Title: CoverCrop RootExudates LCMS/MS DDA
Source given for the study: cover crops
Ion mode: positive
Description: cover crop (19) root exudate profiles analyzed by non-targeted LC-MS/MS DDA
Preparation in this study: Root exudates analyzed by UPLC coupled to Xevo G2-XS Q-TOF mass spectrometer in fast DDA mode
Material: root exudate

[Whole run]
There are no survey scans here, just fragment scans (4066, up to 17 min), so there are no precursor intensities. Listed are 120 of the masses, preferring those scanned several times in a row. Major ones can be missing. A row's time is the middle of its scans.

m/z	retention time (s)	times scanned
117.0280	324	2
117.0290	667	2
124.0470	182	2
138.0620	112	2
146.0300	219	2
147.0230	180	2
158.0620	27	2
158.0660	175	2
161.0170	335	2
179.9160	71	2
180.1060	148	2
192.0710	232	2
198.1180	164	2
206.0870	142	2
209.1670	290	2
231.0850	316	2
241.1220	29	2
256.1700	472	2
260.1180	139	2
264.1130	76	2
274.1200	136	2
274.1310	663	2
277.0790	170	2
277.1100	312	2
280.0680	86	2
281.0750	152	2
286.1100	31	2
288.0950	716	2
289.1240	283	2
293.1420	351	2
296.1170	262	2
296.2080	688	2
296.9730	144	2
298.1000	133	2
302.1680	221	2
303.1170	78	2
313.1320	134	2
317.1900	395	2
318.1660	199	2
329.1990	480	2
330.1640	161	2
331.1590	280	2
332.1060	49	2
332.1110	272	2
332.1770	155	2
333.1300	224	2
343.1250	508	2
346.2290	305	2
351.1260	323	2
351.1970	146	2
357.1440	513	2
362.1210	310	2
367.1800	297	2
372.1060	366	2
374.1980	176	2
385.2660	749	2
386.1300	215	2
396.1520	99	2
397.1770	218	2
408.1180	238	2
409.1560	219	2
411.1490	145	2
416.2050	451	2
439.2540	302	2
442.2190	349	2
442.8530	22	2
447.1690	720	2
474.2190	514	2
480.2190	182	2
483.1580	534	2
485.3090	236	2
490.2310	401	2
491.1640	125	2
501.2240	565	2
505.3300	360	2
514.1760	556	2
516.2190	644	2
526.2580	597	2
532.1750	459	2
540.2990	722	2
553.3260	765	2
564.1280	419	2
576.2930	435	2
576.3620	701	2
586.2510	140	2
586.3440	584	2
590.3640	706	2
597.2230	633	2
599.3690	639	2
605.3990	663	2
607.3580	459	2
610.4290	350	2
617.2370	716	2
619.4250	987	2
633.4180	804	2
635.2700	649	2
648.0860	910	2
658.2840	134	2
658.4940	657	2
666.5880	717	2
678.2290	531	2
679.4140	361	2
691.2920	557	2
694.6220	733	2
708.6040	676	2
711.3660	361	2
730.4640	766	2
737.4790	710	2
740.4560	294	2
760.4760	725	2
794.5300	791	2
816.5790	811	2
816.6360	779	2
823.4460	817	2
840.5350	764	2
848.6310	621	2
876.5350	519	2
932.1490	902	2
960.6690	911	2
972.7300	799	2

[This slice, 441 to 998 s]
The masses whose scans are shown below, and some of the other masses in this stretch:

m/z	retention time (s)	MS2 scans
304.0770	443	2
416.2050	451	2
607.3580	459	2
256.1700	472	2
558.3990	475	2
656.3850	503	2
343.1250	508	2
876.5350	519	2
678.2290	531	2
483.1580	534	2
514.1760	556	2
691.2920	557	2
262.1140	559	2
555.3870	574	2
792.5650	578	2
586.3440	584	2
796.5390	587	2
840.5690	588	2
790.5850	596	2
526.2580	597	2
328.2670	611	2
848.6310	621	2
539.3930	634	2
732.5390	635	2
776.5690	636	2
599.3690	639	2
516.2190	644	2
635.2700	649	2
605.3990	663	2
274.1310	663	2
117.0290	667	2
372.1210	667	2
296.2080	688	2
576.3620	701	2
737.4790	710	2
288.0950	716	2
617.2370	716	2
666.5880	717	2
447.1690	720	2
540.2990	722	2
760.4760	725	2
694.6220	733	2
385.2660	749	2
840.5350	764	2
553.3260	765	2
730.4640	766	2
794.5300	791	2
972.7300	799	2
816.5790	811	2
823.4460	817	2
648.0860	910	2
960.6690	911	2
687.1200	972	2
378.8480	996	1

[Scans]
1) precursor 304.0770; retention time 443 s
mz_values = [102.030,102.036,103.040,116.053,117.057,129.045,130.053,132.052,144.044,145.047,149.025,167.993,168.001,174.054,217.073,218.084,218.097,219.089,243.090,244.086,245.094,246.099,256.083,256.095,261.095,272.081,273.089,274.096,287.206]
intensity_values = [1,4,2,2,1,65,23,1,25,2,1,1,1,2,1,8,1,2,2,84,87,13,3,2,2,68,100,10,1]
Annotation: Likely calcium adduct ion: CaC14H15N3ONa+. Confidence 0.55.

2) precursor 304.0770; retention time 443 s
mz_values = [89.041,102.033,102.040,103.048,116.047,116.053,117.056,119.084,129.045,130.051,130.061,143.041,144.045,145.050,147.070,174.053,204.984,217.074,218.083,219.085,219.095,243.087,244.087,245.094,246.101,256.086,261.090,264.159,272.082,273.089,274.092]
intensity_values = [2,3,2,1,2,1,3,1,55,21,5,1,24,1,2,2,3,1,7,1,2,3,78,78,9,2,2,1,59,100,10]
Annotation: Likely calcium adduct ion: CaC14H15N3ONa+. Confidence 0.55.

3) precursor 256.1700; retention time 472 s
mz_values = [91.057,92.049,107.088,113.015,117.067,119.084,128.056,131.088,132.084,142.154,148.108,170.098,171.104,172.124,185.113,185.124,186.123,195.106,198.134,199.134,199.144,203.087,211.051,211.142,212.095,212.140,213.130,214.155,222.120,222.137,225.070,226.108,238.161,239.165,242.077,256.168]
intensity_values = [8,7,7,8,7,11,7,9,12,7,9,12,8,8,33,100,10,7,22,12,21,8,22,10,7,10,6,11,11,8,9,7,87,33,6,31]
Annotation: Tentative composition C17H22NO+. This scan alone may not settle the call.

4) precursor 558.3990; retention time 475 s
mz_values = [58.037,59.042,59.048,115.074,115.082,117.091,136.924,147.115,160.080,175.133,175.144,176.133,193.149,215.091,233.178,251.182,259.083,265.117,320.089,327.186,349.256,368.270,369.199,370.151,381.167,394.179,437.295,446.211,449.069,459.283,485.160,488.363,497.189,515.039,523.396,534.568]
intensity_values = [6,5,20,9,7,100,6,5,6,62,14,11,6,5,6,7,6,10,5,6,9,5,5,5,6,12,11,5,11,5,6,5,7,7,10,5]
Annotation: Tentative composition C30H56NO8+. Confidence 0.57.
Fragment ions: 59.048 C3H7O+ | 117.091 C6H13O2+ | 147.115 C11H15+ | 175.133 C9H19O3+ | 215.091 C10H15O5+ | 259.083 C11H15O7+ | 349.256 C18H37O6+ | 488.363 C26H50NO7+ (C4H6O lost)

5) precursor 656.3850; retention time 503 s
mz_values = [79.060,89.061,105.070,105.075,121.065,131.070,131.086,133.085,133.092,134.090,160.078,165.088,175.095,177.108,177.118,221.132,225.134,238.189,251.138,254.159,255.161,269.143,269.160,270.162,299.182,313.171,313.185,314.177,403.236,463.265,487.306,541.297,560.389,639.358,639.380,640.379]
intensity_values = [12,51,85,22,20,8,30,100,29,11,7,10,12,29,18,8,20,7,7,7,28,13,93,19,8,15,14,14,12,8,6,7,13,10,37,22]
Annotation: Tentative composition C30H58NO14+. Confidence 0.50.
Fragment ions: 89.061 C4H9O2+ | 105.070 C8H9+ | 121.065 C8H9O+ | 131.070 C6H11O3+ | 131.086 C10H11+ | 133.085 C6H13O3+ | 221.132 C17H17+ | 225.134 C9H21O6+ | 254.159 C10H24NO6+ | 255.161 C14H23O4+ | 269.160 C11H25O7+ | 299.182 C23H23+ | 313.185 C13H29O8+ | 314.177 C19H24NO3+ | 403.236 C20H35O8+ | 541.297 C28H45O10+ | 639.358 C30H55O14+ (NH3 lost)

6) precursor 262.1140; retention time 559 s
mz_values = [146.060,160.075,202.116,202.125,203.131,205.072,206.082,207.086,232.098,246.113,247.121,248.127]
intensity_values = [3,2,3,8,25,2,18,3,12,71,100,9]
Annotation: Likely calcium adduct ion: CaC10H24NO2S+. Confidence 0.55.

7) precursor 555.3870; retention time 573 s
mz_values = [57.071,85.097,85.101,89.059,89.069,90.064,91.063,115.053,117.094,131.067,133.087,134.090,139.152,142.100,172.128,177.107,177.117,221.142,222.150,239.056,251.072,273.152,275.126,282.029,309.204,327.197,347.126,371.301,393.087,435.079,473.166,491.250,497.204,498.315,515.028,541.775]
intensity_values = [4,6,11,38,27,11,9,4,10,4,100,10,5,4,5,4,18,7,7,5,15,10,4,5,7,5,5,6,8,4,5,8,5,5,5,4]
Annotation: Tentative composition C31H55O8+. This scan alone may not settle the call. Confidence 0.68.
Fragment ions: 57.071 C4H9+ | 85.101 C6H13+ | 239.056 C11H11O6+ | 275.126 C16H19O4+ | 309.204 C18H29O4+

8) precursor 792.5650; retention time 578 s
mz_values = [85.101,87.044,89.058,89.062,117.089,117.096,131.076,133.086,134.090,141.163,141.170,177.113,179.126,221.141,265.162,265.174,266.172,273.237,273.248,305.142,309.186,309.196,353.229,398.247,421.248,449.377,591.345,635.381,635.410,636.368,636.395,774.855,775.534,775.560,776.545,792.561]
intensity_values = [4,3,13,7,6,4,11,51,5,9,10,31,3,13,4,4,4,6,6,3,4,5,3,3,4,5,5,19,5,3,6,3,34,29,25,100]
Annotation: Tentative composition C38H82NO15+. Confidence 0.85.
Fragment ions: 85.101 C6H13+ | 87.044 C4H7O2+ | 133.086 C6H13O3+ | 141.163 C10H21+ | 177.113 C8H17O4+ | 179.126 C8H19O4+ | 309.186 C21H25O2+ | 398.247 C28H32NO+ | 635.381 C28H59O15+ | 775.534 C38H79O15+ (NH3 lost) | 792.561 precursor

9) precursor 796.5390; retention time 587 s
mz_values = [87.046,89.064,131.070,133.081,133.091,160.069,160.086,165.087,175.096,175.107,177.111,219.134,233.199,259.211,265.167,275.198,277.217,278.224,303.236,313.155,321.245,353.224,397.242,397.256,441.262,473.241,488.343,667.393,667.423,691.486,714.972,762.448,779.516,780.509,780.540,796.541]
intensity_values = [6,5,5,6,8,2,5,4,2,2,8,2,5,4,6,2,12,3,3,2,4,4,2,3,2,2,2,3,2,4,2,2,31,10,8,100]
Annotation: The ion is C40H78NO14+. This scan alone may not settle the call. Confidence 0.94.
Fragment ions: 131.070 C6H11O3+ | 175.096 C8H15O4+ | 177.111 C8H17O4+ | 275.198 C18H27O2+ | 277.217 C18H29O2+ | 353.224 C27H29+ | 397.242 C18H37O9+ | 667.393 C32H59O14+ | 667.423 C33H63O13+ | 779.516 C40H75O14+ (NH3 lost) | 780.509 C39H74NO14+ (CH4 lost) | 796.541 precursor

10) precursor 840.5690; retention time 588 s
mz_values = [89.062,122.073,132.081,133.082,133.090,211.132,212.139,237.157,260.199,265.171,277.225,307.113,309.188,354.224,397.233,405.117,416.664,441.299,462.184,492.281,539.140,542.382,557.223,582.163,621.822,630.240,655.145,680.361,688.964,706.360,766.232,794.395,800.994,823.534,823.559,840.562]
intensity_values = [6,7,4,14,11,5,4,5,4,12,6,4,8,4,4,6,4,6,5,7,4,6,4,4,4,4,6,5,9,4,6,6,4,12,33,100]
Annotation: Tentative composition C42H82NO15+. This scan alone may not settle the call. Confidence 0.81.
Fragment ions: 211.132 C12H19O3+ | 307.113 C23H15O+ | 405.117 C20H21O9+ | 441.299 C28H41O4+ | 492.281 C23H42NO10+ | 823.534 C42H79O15+ (NH3 lost) | 840.562 precursor

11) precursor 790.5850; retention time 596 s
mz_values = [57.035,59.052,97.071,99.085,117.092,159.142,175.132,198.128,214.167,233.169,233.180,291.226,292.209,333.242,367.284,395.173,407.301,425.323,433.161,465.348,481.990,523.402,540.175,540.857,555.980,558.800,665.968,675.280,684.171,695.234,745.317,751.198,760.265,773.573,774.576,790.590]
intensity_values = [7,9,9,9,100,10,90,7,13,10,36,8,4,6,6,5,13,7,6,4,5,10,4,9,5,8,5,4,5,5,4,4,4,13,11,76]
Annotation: Tentative composition C39H84NO14+. Confidence 0.57.
Fragment ions: 57.035 C3H5O+ | 117.092 C6H13O2+ | 175.132 C9H19O3+ | 198.128 C14H16N+ | 333.242 C21H33O3+ | 367.284 C22H39O4+ | 407.301 C21H43O7+ | 790.590 precursor
Structure candidates for C39H80O14 [M+NH4]+, most likely first: 0.20 CC(O)COC(C)COC(C)COC(C)COC(C)COC(C)COC(C)COC(C)COC(C)COC(C)COC(C)COC(C)COC(C)CO | 0.80 not listed

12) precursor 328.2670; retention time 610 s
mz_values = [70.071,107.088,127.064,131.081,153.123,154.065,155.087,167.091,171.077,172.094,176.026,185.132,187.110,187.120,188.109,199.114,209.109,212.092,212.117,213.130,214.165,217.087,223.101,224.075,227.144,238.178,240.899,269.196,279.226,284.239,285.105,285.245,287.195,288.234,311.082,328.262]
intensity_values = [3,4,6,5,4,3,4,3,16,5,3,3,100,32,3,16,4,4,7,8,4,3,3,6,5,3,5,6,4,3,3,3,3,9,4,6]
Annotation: Tentative composition C22H34NO+. This scan alone may not settle the call. Confidence 0.71.
Fragment ions: 155.087 C12H11+ | 187.110 C13H15O+ | 227.144 C16H19O+ | 288.234 C19H30NO+ (C3H4 lost) | 328.262 precursor

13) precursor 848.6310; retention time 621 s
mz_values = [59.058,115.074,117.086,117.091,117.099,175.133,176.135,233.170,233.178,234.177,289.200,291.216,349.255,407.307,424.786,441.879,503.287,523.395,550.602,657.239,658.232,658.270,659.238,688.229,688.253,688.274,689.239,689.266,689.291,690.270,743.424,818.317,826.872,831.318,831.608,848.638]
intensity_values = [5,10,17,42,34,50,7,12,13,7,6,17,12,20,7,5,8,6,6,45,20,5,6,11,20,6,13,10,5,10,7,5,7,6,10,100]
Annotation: Tentative composition C42H90NO15+. Another ion of the same compound would help confirm this.

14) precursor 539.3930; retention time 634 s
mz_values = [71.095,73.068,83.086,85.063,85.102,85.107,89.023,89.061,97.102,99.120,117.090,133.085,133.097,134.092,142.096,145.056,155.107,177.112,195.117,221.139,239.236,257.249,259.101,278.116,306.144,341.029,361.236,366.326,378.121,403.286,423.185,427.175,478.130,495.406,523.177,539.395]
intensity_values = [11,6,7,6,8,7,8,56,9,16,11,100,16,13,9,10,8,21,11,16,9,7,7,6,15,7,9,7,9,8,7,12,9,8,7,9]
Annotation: Tentative composition C31H55O7+. Confidence 0.57.
Fragment ions: 83.086 C6H11+ | 85.063 C5H9O+ | 85.102 C6H13+ | 89.023 C3H5O3+ | 97.102 C7H13+ | 117.090 C6H13O2+ | 155.107 C9H15O2+ | 195.117 C15H15+ | 239.236 C16H31O+ | 257.249 C16H33O2+ | 495.406 C30H55O5+ (CO2 lost) | 539.395 precursor

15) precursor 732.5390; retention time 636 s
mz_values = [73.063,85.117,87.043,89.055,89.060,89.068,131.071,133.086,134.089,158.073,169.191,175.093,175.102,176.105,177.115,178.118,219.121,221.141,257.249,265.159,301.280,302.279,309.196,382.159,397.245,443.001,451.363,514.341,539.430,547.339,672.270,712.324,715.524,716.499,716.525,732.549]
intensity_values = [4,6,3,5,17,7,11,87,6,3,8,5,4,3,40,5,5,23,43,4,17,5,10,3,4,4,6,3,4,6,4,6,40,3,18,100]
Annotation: Tentative composition C36H78NO13+. Another ion of the same compound would help confirm this. Confidence 0.54.
Fragment ions: 89.060 C4H9O2+ | 131.071 C6H11O3+ | 133.086 C6H13O3+ | 219.121 C10H19O5+ | 257.249 C16H33O2+ | 265.159 C19H21O+ | 397.245 C18H37O9+ | 451.363 C24H51O7+ | 715.524 C36H75O13+ (NH3 lost) | 732.549 precursor

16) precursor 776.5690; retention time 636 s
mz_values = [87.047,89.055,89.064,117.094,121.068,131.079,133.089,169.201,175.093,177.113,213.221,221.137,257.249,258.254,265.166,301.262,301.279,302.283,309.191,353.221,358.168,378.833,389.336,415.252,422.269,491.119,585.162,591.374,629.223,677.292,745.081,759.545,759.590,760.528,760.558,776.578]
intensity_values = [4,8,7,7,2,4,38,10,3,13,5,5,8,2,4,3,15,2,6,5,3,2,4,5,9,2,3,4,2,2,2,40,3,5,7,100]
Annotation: Tentative composition C38H82NO14+. Confidence 0.74.
Fragment ions: 177.113 C8H17O4+ | 213.221 C14H29O+ | 221.137 C10H21O5+ | 257.249 C16H33O2+ | 265.166 C12H25O6+ | 309.191 C14H29O7+ | 415.252 C18H39O10+ | 422.269 C27H36NO3+ | 759.545 C38H79O14+ (NH3 lost) | 776.578 precursor

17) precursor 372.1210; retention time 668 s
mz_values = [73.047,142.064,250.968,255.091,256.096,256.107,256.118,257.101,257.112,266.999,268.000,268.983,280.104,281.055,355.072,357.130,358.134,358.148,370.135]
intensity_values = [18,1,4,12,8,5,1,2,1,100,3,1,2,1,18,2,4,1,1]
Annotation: Reads as siloxane background ion. Confidence 0.95.

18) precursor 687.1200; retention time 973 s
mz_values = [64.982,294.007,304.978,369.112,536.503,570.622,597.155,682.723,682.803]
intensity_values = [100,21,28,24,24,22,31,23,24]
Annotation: Reads as inorganic or metal-containing ion. Confidence 0.65.

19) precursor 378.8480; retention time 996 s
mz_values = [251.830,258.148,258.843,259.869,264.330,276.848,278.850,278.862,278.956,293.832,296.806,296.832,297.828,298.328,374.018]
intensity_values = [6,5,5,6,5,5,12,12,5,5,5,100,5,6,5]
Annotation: Reads as inorganic or metal-containing ion. Confidence 0.65.

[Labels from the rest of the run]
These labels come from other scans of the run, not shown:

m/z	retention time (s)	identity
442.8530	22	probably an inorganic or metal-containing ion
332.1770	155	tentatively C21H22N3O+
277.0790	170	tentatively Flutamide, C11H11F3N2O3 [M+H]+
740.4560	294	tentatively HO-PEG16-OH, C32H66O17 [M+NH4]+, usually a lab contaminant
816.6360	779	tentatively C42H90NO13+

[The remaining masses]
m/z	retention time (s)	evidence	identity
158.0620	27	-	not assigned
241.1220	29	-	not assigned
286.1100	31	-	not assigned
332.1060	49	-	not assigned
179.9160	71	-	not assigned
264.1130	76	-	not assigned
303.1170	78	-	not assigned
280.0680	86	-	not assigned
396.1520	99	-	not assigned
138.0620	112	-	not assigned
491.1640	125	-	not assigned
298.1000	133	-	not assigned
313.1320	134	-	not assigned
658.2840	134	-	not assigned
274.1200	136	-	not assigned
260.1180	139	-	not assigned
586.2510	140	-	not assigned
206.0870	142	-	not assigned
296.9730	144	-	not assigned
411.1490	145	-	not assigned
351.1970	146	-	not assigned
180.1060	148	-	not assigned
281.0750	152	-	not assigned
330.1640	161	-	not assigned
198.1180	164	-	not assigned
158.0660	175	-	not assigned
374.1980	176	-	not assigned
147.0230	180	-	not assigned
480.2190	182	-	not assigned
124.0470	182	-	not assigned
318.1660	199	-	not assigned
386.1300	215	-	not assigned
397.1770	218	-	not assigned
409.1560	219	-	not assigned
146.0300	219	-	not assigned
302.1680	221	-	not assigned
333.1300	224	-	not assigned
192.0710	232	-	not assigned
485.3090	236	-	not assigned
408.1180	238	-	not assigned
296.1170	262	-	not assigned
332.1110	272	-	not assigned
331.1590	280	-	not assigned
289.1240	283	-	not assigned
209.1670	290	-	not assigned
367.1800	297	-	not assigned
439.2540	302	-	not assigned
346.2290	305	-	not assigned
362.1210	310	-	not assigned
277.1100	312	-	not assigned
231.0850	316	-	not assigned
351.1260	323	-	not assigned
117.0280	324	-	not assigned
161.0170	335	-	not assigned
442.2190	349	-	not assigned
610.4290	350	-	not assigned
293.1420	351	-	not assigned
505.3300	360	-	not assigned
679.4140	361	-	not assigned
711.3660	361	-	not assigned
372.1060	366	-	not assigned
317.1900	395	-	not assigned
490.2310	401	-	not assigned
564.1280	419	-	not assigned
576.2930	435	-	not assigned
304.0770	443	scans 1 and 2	probably a calcium adduct ion
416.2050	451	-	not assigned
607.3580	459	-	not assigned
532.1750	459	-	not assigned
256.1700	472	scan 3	tentatively C17H22NO+
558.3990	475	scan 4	tentatively C30H56NO8+
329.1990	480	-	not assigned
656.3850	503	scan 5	tentatively C30H58NO14+
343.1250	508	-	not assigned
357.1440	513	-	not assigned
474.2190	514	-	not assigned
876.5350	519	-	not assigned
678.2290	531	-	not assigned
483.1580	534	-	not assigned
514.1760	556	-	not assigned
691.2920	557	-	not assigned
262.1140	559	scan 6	probably a calcium adduct ion
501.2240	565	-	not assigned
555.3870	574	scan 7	tentatively C31H55O8+
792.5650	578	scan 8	tentatively C38H82NO15+, in a PEG-type series, so probably a contaminant
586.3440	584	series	likely a PEG-type polymer or detergent, one of a series 44.026 Da apart in neutral mass
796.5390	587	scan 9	probably C40H78NO14+
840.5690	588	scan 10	tentatively C42H82NO15+
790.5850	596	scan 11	tentatively C39H84NO14+
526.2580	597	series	likely a PEG-type polymer or detergent, one of a series 44.026 Da apart in neutral mass
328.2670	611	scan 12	tentatively C22H34NO+
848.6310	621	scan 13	tentatively C42H90NO15+
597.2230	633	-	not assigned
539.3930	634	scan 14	tentatively C31H55O7+
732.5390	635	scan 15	tentatively C36H78NO13+
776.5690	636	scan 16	tentatively C38H82NO14+
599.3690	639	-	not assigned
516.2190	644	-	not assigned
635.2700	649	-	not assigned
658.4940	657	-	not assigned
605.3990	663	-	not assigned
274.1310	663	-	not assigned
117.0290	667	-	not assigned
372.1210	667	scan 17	probably a siloxane background ion
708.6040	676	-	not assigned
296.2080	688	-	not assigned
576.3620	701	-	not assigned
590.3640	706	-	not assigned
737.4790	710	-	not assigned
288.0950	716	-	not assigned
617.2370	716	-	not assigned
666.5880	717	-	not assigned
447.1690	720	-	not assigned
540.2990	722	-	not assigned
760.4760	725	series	likely a PEG-type polymer or detergent, one of a series 44.026 Da apart in neutral mass
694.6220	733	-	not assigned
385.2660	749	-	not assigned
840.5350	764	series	likely a PEG-type polymer or detergent, one of a series 44.026 Da apart in neutral mass
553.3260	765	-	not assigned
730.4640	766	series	likely a PEG-type polymer or detergent, one of a series 44.026 Da apart in neutral mass
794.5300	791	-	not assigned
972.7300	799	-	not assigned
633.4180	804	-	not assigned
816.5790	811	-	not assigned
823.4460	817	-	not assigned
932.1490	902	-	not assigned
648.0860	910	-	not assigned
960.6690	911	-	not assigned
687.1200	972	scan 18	probably an inorganic or metal-containing ion
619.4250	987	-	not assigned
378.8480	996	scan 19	probably an inorganic or metal-containing ion